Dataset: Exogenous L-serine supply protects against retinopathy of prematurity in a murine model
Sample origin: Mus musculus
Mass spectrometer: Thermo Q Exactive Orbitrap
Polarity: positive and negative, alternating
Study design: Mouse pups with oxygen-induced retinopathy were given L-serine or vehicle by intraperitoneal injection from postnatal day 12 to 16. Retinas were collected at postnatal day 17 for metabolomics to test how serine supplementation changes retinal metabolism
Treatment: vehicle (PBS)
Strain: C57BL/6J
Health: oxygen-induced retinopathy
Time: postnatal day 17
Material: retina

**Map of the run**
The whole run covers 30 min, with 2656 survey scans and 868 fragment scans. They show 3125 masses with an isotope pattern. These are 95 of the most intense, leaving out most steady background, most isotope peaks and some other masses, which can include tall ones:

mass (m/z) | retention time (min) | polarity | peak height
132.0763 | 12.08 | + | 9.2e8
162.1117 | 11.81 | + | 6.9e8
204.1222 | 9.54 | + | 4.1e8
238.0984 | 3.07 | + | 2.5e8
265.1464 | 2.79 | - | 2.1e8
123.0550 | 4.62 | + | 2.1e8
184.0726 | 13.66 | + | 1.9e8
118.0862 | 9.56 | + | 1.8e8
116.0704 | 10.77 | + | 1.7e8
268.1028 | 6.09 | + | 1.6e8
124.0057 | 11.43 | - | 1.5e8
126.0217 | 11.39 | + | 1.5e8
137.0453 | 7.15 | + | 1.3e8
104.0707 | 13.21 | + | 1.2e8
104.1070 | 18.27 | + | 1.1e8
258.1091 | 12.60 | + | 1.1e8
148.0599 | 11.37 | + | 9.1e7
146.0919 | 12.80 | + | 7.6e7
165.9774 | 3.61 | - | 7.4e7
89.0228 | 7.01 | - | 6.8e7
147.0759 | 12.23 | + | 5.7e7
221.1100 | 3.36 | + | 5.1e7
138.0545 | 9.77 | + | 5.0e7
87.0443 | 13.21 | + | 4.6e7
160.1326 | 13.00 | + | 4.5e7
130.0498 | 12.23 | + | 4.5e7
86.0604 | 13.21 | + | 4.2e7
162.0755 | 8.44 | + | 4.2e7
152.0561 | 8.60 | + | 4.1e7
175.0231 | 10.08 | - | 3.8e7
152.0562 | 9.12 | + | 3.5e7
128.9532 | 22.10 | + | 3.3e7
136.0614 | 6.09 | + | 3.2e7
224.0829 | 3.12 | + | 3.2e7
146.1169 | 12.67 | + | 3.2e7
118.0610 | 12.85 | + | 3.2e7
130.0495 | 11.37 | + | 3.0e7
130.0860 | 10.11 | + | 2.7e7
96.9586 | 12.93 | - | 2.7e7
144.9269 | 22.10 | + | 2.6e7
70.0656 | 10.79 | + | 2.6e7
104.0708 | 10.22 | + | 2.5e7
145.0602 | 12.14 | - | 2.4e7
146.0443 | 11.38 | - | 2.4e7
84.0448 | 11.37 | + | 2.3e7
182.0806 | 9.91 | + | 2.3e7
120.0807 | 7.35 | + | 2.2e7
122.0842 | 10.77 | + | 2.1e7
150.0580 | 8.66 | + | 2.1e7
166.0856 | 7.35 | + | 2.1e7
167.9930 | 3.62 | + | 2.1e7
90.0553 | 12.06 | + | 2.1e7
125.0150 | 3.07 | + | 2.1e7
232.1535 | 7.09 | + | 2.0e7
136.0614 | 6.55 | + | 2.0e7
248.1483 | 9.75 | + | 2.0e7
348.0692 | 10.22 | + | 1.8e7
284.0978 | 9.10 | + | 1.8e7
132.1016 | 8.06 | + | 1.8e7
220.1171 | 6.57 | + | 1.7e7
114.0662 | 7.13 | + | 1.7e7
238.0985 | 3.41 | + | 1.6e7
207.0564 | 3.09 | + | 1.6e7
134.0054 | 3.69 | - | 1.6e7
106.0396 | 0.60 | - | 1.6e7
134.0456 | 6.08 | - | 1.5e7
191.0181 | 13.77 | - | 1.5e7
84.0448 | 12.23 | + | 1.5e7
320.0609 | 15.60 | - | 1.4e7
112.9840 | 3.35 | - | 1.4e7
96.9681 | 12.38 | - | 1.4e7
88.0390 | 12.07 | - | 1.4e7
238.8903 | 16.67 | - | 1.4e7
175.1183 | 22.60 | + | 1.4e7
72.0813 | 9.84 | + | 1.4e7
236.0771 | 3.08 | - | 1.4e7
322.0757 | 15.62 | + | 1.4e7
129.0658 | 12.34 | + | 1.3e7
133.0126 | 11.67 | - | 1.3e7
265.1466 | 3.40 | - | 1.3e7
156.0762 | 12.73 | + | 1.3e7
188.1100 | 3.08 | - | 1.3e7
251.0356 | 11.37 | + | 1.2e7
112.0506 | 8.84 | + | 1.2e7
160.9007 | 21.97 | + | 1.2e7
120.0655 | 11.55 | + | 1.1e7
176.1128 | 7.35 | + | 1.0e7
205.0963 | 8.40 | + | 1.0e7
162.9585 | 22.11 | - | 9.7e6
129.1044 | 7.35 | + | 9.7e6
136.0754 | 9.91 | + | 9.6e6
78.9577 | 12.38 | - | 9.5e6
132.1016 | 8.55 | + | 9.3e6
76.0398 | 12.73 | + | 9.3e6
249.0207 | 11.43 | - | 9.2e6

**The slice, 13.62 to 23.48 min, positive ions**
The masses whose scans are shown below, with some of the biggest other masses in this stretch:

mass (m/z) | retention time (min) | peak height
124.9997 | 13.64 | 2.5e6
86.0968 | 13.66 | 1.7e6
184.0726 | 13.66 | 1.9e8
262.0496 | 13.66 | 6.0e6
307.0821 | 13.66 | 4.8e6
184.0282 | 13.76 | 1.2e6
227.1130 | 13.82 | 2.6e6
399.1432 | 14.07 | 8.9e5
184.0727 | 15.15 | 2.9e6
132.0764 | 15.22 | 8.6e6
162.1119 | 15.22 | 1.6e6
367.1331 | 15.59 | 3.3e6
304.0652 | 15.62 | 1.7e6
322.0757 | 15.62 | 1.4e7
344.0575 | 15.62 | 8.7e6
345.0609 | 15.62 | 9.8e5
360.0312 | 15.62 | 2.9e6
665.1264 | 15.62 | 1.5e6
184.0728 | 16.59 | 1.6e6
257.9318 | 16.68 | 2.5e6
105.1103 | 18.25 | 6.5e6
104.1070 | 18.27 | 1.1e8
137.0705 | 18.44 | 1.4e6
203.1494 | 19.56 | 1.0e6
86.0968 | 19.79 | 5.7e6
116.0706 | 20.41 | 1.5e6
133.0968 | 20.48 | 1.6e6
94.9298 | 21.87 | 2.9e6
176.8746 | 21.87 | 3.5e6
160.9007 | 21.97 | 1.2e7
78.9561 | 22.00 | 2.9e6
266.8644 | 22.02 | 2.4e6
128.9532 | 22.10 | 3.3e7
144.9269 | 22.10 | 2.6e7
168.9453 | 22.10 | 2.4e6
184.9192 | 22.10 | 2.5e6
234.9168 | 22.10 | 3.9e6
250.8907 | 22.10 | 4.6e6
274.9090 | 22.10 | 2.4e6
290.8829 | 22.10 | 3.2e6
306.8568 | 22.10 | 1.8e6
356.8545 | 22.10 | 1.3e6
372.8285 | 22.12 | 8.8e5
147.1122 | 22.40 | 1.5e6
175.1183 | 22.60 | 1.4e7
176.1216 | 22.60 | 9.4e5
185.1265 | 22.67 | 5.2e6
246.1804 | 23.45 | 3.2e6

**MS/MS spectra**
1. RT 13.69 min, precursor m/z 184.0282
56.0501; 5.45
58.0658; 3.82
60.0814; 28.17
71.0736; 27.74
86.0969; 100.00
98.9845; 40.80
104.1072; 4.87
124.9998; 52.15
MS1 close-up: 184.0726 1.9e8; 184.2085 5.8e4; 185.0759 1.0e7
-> Not annotated. The spectrum may be mixed.

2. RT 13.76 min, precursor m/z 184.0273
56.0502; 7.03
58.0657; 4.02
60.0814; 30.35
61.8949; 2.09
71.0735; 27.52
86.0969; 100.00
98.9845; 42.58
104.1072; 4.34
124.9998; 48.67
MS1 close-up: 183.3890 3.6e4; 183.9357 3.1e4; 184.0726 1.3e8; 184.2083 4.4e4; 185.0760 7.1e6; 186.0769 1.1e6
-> Unassigned. The spectrum may be mixed.

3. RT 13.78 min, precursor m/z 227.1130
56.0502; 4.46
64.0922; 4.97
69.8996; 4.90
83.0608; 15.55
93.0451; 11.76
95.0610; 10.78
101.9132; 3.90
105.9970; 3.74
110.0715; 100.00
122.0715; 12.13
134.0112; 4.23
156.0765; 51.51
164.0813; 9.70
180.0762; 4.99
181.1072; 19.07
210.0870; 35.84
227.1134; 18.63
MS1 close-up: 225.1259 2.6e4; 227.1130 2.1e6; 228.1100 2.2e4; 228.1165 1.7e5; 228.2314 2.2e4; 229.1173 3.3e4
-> [M+H]+, C9H14N4O3, NCCC(=O)NC(Cc1c[nH]cn1)C(=O)O, Carnosine [level 2]. Belongs to Organic acids and derivatives / Peptidomimetics.
Annotated peaks: 56.0502 = C3H6N+; 83.0608 = C4H7N2+ (*Cc1c[nH]cn1); 93.0451 = C5H5N2+; 95.0610 = C5H7N2+; 110.0715 = C5H8N3+ histidine immonium; 122.0715 = C6H8N3+; 156.0765 = C6H10N3O2+ (*NC(Cc1c[nH]cn1)C(=O)O); 164.0813 = C8H10N3O+; 180.0762 = C8H10N3O2+; 210.0870 = C9H12N3O3+; 227.1134 = precursor

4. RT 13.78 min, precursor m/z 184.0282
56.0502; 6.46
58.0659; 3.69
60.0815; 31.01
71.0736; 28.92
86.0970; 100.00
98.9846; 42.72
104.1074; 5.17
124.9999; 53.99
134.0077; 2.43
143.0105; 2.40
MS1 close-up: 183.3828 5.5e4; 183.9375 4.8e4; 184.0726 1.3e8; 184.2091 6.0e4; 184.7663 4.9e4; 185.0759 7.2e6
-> Unknown. The spectrum may be mixed.

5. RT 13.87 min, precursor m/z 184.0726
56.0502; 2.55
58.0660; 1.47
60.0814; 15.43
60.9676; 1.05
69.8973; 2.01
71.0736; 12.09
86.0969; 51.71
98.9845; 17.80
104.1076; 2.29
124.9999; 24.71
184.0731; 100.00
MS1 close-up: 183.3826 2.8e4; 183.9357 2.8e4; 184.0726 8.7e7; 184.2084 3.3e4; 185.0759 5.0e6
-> Composition C5H15NO4P+; not identified further.
Annotated peaks: 56.0502 = C3H6N+; 60.0814 = C3H10N+; 86.0969 = C5H12N+; 98.9845 = H4O4P+; 104.1076 = C5H14NO+; 124.9999 = C2H6O4P+; 184.0731 = precursor

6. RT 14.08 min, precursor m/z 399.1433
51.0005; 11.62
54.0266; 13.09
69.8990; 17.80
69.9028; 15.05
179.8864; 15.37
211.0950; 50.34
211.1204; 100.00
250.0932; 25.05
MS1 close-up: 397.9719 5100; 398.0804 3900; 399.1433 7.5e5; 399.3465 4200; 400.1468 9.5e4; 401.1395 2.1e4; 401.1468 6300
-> [M]+ of C15H23N6O5S; a weak lead is S-adenosyl-L-methionine, C[S+](CCC(N)C(=O)O)CC1OC(n2cnc3c(N)ncnc32)C(O)C1O or something close to it.
Annotated peaks: 211.0950 = C9H13N3O3+•; 211.1204 = C11H17NO3+•; 250.0932 = C10H12N5O3+
Candidates for C15H23N6O5S [M]+, with the chance of each: 0.46 S-adenosyl-L-methionine, C[S+](CCC(N)C(=O)O)CC1OC(n2cnc3c(N)ncnc32)C(O)C1O; 0.54 something else

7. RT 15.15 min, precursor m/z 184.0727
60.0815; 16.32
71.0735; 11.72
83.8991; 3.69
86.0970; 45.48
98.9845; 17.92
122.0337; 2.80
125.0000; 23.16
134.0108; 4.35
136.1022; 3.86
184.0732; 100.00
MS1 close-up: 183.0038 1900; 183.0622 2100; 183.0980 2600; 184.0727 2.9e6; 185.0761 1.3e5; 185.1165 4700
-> Composition C5H15NO4P+; not identified further.
Annotated peaks: 60.0815 = C3H10N+; 86.0970 = C5H12N+; 98.9845 = H4O4P+; 125.0000 = C2H6O4P+; 184.0732 = precursor

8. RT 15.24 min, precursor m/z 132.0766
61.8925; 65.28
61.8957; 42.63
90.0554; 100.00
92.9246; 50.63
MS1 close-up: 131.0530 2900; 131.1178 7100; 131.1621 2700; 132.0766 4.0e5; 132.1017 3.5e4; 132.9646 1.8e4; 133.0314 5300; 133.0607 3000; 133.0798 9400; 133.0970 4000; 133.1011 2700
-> Best ion formula, uncertain: C4H10N3O2+. Much of the strong signal is not assigned to this ion.

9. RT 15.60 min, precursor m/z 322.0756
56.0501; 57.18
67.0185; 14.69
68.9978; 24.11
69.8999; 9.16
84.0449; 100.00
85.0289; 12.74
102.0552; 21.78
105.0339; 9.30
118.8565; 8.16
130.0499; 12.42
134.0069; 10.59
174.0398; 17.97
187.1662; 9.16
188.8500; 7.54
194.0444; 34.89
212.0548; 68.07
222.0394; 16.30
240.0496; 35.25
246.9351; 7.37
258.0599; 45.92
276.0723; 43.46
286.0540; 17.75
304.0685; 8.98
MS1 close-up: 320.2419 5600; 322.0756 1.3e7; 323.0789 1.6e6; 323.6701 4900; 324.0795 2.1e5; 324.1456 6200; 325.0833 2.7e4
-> Ion C11H16NO10+, likely [M+H]+ of C11H15NO10; structure open. Class: Carboxylic acids and derivatives.
Annotated peaks: 56.0501 = C3H6N+; 67.0185 = C4H3O+; 68.9978 = C3HO2+; 84.0449 = C4H6NO+; 85.0289 = C4H5O2+; 102.0552 = C4H8NO2+; 105.0339 = C7H5O+; 130.0499 = C5H8NO3+; 174.0398 = C6H8NO5+; 194.0444 = C9H8NO4+; 212.0548 = C9H10NO5+; 222.0394 = C10H8NO5+; 240.0496 = C10H10NO6+; 258.0599 = C10H12NO7+; 276.0723 = C10H14NO8+
Candidates for C11H15NO10 [M+H]+, with the chance of each: 0.37 O=C(O)CCC(NC(=O)CC(O)(CC(=O)O)C(=O)O)C(=O)O; 0.11 O=C(O)CCC(NC(=O)C(O)(CC(=O)O)CC(=O)O)C(=O)O; 0.06 NC(CCC(=O)O)C(=O)OC(CC(=O)O)(CC(=O)O)C(=O)O; 0.46 something else

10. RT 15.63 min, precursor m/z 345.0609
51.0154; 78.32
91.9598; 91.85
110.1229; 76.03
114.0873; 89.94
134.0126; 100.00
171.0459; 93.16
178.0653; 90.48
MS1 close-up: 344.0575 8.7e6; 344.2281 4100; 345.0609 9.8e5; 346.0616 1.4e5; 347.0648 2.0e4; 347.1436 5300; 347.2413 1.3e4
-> Best ion formula, uncertain: C11H15NNaO10+. The selected precursor is its M+1 isotope peak.

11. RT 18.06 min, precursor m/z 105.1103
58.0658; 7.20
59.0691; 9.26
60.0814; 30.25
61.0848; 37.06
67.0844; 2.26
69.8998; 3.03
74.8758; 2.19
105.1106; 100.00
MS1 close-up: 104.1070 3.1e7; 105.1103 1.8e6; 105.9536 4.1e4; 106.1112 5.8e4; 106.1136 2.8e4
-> Composition C5H14NO+; not identified further. The selected precursor is its M+1 isotope peak.

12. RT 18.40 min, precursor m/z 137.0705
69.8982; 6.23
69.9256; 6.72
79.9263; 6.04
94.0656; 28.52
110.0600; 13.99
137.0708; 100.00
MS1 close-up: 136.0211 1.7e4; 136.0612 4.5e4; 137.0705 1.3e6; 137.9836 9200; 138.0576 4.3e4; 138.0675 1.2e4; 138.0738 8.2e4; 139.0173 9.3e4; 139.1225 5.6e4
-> Composition C7H9N2O+; not identified further.
Annotated peaks: 94.0656 = C6H8N+; 110.0600 = C6H8NO+; 137.0708 = precursor

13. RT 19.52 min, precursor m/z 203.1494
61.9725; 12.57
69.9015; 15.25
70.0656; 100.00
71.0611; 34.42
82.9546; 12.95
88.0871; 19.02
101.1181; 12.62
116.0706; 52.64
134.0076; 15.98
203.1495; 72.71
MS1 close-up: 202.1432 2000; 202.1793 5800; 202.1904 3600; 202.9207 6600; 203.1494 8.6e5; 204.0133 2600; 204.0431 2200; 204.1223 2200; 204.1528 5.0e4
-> Ion C8H19N4O2+, likely [M+H]+ of C8H18N4O2; structure open. Class: Carboxylic acids and derivatives.
Annotated peaks: 70.0656 = C4H8N+; 71.0611 = C3H7N2+; 88.0871 = C3H10N3+; 116.0706 = C5H10NO2+; 203.1495 = precursor
Candidates for C8H18N4O2 [M+H]+, with the chance of each: 0.26 Symmetric dimethylarginine, CN=C(NC)NCCCC(N)C(=O)O; 0.06 C[N+](C)=C(N)NCCCC(N)C(=O)[O-]; 0.68 something else

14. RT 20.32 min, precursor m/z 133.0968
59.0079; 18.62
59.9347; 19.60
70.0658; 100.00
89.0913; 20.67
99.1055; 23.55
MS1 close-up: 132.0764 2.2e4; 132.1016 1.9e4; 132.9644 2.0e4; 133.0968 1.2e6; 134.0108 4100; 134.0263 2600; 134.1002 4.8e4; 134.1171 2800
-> Ion C5H13N2O2+, likely [M+H]+ of C5H12N2O2; structure open. Class: Carboxylic acids and derivatives.
Annotated peaks: 70.0658 = C4H8N+
Candidates for C5H12N2O2 [M+H]+, with the chance of each: 0.32 Ornithine, NCCCC(N)C(=O)O; 0.68 something else

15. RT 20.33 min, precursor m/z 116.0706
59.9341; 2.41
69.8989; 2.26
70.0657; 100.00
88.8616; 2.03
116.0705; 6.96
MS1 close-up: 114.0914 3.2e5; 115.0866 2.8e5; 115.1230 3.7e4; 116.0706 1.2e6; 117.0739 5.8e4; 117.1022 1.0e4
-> Composition C5H10NO2+; not identified further. Class: Carboxylic acids and derivatives.
Annotated peaks: 70.0657 = C4H8N+; 116.0705 = precursor
Candidates for C5H9NO2 [M+H]+, with the chance of each: 0.32 Proline, O=C(O)C1CCCN1; 0.03 Allylglycine, C=CCC(N)C(=O)O; 0.65 something else

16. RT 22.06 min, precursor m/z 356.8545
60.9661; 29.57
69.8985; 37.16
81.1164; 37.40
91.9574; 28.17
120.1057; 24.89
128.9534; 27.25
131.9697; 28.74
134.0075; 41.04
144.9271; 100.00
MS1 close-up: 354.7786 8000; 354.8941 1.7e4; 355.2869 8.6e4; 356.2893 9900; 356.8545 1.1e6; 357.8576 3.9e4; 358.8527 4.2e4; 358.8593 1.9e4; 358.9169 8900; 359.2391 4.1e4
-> Likely inorganic or metal-containing ion.

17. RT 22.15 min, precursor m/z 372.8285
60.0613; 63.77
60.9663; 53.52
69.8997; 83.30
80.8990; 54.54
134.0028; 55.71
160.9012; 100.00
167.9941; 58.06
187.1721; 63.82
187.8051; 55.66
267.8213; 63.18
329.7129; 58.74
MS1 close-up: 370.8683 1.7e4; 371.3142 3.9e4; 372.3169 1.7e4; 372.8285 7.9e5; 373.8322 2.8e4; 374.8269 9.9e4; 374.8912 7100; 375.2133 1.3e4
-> Likely inorganic or metal-containing ion.

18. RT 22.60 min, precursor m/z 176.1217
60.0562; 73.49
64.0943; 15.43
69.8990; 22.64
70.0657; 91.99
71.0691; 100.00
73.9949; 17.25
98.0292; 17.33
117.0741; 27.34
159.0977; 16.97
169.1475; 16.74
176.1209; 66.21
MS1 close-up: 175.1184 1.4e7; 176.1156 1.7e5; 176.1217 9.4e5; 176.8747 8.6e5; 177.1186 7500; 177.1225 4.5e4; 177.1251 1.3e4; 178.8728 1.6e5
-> Composition C6H15N4O2+; not identified further. The selected precursor is its M+1 isotope peak.

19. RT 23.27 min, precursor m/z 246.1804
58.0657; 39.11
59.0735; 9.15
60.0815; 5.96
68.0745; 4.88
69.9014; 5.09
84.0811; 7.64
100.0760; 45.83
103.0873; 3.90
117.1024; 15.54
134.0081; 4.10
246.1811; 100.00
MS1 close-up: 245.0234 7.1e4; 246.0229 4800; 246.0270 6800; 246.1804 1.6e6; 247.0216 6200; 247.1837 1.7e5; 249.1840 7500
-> Tentatively C[N+](C)(C)CC(=O)NCCCCC(N)C(=O)O (C11H24N3O3, [M]+). Class: Carboxylic acids and derivatives.
Annotated peaks: 58.0657 = C3H8N+; 60.0815 = C3H10N+; 84.0811 = C5H10N+; 100.0760 = C5H10NO+; 103.0873 = C4H11N2O+; 117.1024 = C5H13N2O+; 246.1811 = precursor
Candidates for C11H24N3O3 [M]+, with the chance of each: 0.60 C[N+](C)(C)CC(=O)NCCCCC(N)C(=O)O; 0.05 C[N+](C)(C)CC(=O)NC(CCCCN)C(=O)O (in silico); 0.35 something else

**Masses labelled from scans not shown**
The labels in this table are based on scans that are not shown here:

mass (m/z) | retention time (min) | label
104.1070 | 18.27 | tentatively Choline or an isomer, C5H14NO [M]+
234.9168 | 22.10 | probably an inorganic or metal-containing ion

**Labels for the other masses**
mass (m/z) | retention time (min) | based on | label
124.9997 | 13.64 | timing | probably an in-source fragment of the molecule that gives 184.0726 (C5H15NO4P+)
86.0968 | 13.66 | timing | probably an in-source fragment of the molecule that gives 184.0726 (C5H15NO4P+)
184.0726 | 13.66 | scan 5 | C5H15NO4P+
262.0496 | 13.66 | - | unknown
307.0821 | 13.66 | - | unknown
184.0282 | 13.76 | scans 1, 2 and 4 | unknown
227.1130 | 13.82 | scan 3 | putatively Carnosine, C9H14N4O3 [M+H]+
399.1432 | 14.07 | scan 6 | tentatively S-adenosyl-L-methionine or an isomer, C15H23N6O5S [M]+
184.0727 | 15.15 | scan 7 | C5H15NO4P+
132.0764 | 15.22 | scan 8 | tentatively C4H10N3O2+ (the spectrum may be mixed)
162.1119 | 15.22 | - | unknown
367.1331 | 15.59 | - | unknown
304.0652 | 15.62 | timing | probably [M+H-H2O]+ of the molecule that gives 322.0757 (C11H15NO10)
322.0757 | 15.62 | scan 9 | probably C11H15NO10 [M+H]+
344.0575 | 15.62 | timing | probably [M+Na]+ of the molecule that gives 322.0757 (C11H15NO10)
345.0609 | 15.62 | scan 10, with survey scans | probably an isotope peak of 344.0575
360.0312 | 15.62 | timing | probably [M+K]+ of the molecule that gives 322.0757 (C11H15NO10)
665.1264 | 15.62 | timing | probably [2M+Na]+ of the molecule that gives 322.0757 (C11H15NO10)
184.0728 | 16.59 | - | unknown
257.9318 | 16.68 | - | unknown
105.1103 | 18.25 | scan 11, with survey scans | probably an isotope peak of 104.1070
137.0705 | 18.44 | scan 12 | C7H9N2O+
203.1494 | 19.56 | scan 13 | probably C8H18N4O2 [M+H]+
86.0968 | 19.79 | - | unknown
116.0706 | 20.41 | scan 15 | C5H10NO2+
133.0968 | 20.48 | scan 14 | probably C5H12N2O2 [M+H]+
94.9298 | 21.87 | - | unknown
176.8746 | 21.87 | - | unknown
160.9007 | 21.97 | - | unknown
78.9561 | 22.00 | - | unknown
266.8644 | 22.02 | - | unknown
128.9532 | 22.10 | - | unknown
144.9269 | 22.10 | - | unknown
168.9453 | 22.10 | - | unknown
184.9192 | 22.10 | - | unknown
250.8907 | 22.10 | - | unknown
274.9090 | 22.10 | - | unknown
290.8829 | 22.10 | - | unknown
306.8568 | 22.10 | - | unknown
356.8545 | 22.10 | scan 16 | probably an inorganic or metal-containing ion
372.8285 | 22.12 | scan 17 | probably an inorganic or metal-containing ion
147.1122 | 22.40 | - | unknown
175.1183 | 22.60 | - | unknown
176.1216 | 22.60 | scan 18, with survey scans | probably an isotope peak of 175.1183
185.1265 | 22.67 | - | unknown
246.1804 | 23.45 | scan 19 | tentatively C[N+](C)(C)CC(=O)NCCCCC(N)C(=O)O, C11H24N3O3 [M]+

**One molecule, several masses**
- At 15.62 min, 5 masses probably come from one molecule, C11H15NO10: 322.0757 [M+H]+, 344.0575 [M+Na]+, 360.0312 [M+K]+, 304.0652 [M+H-H2O]+ and 665.1264 [2M+Na]+.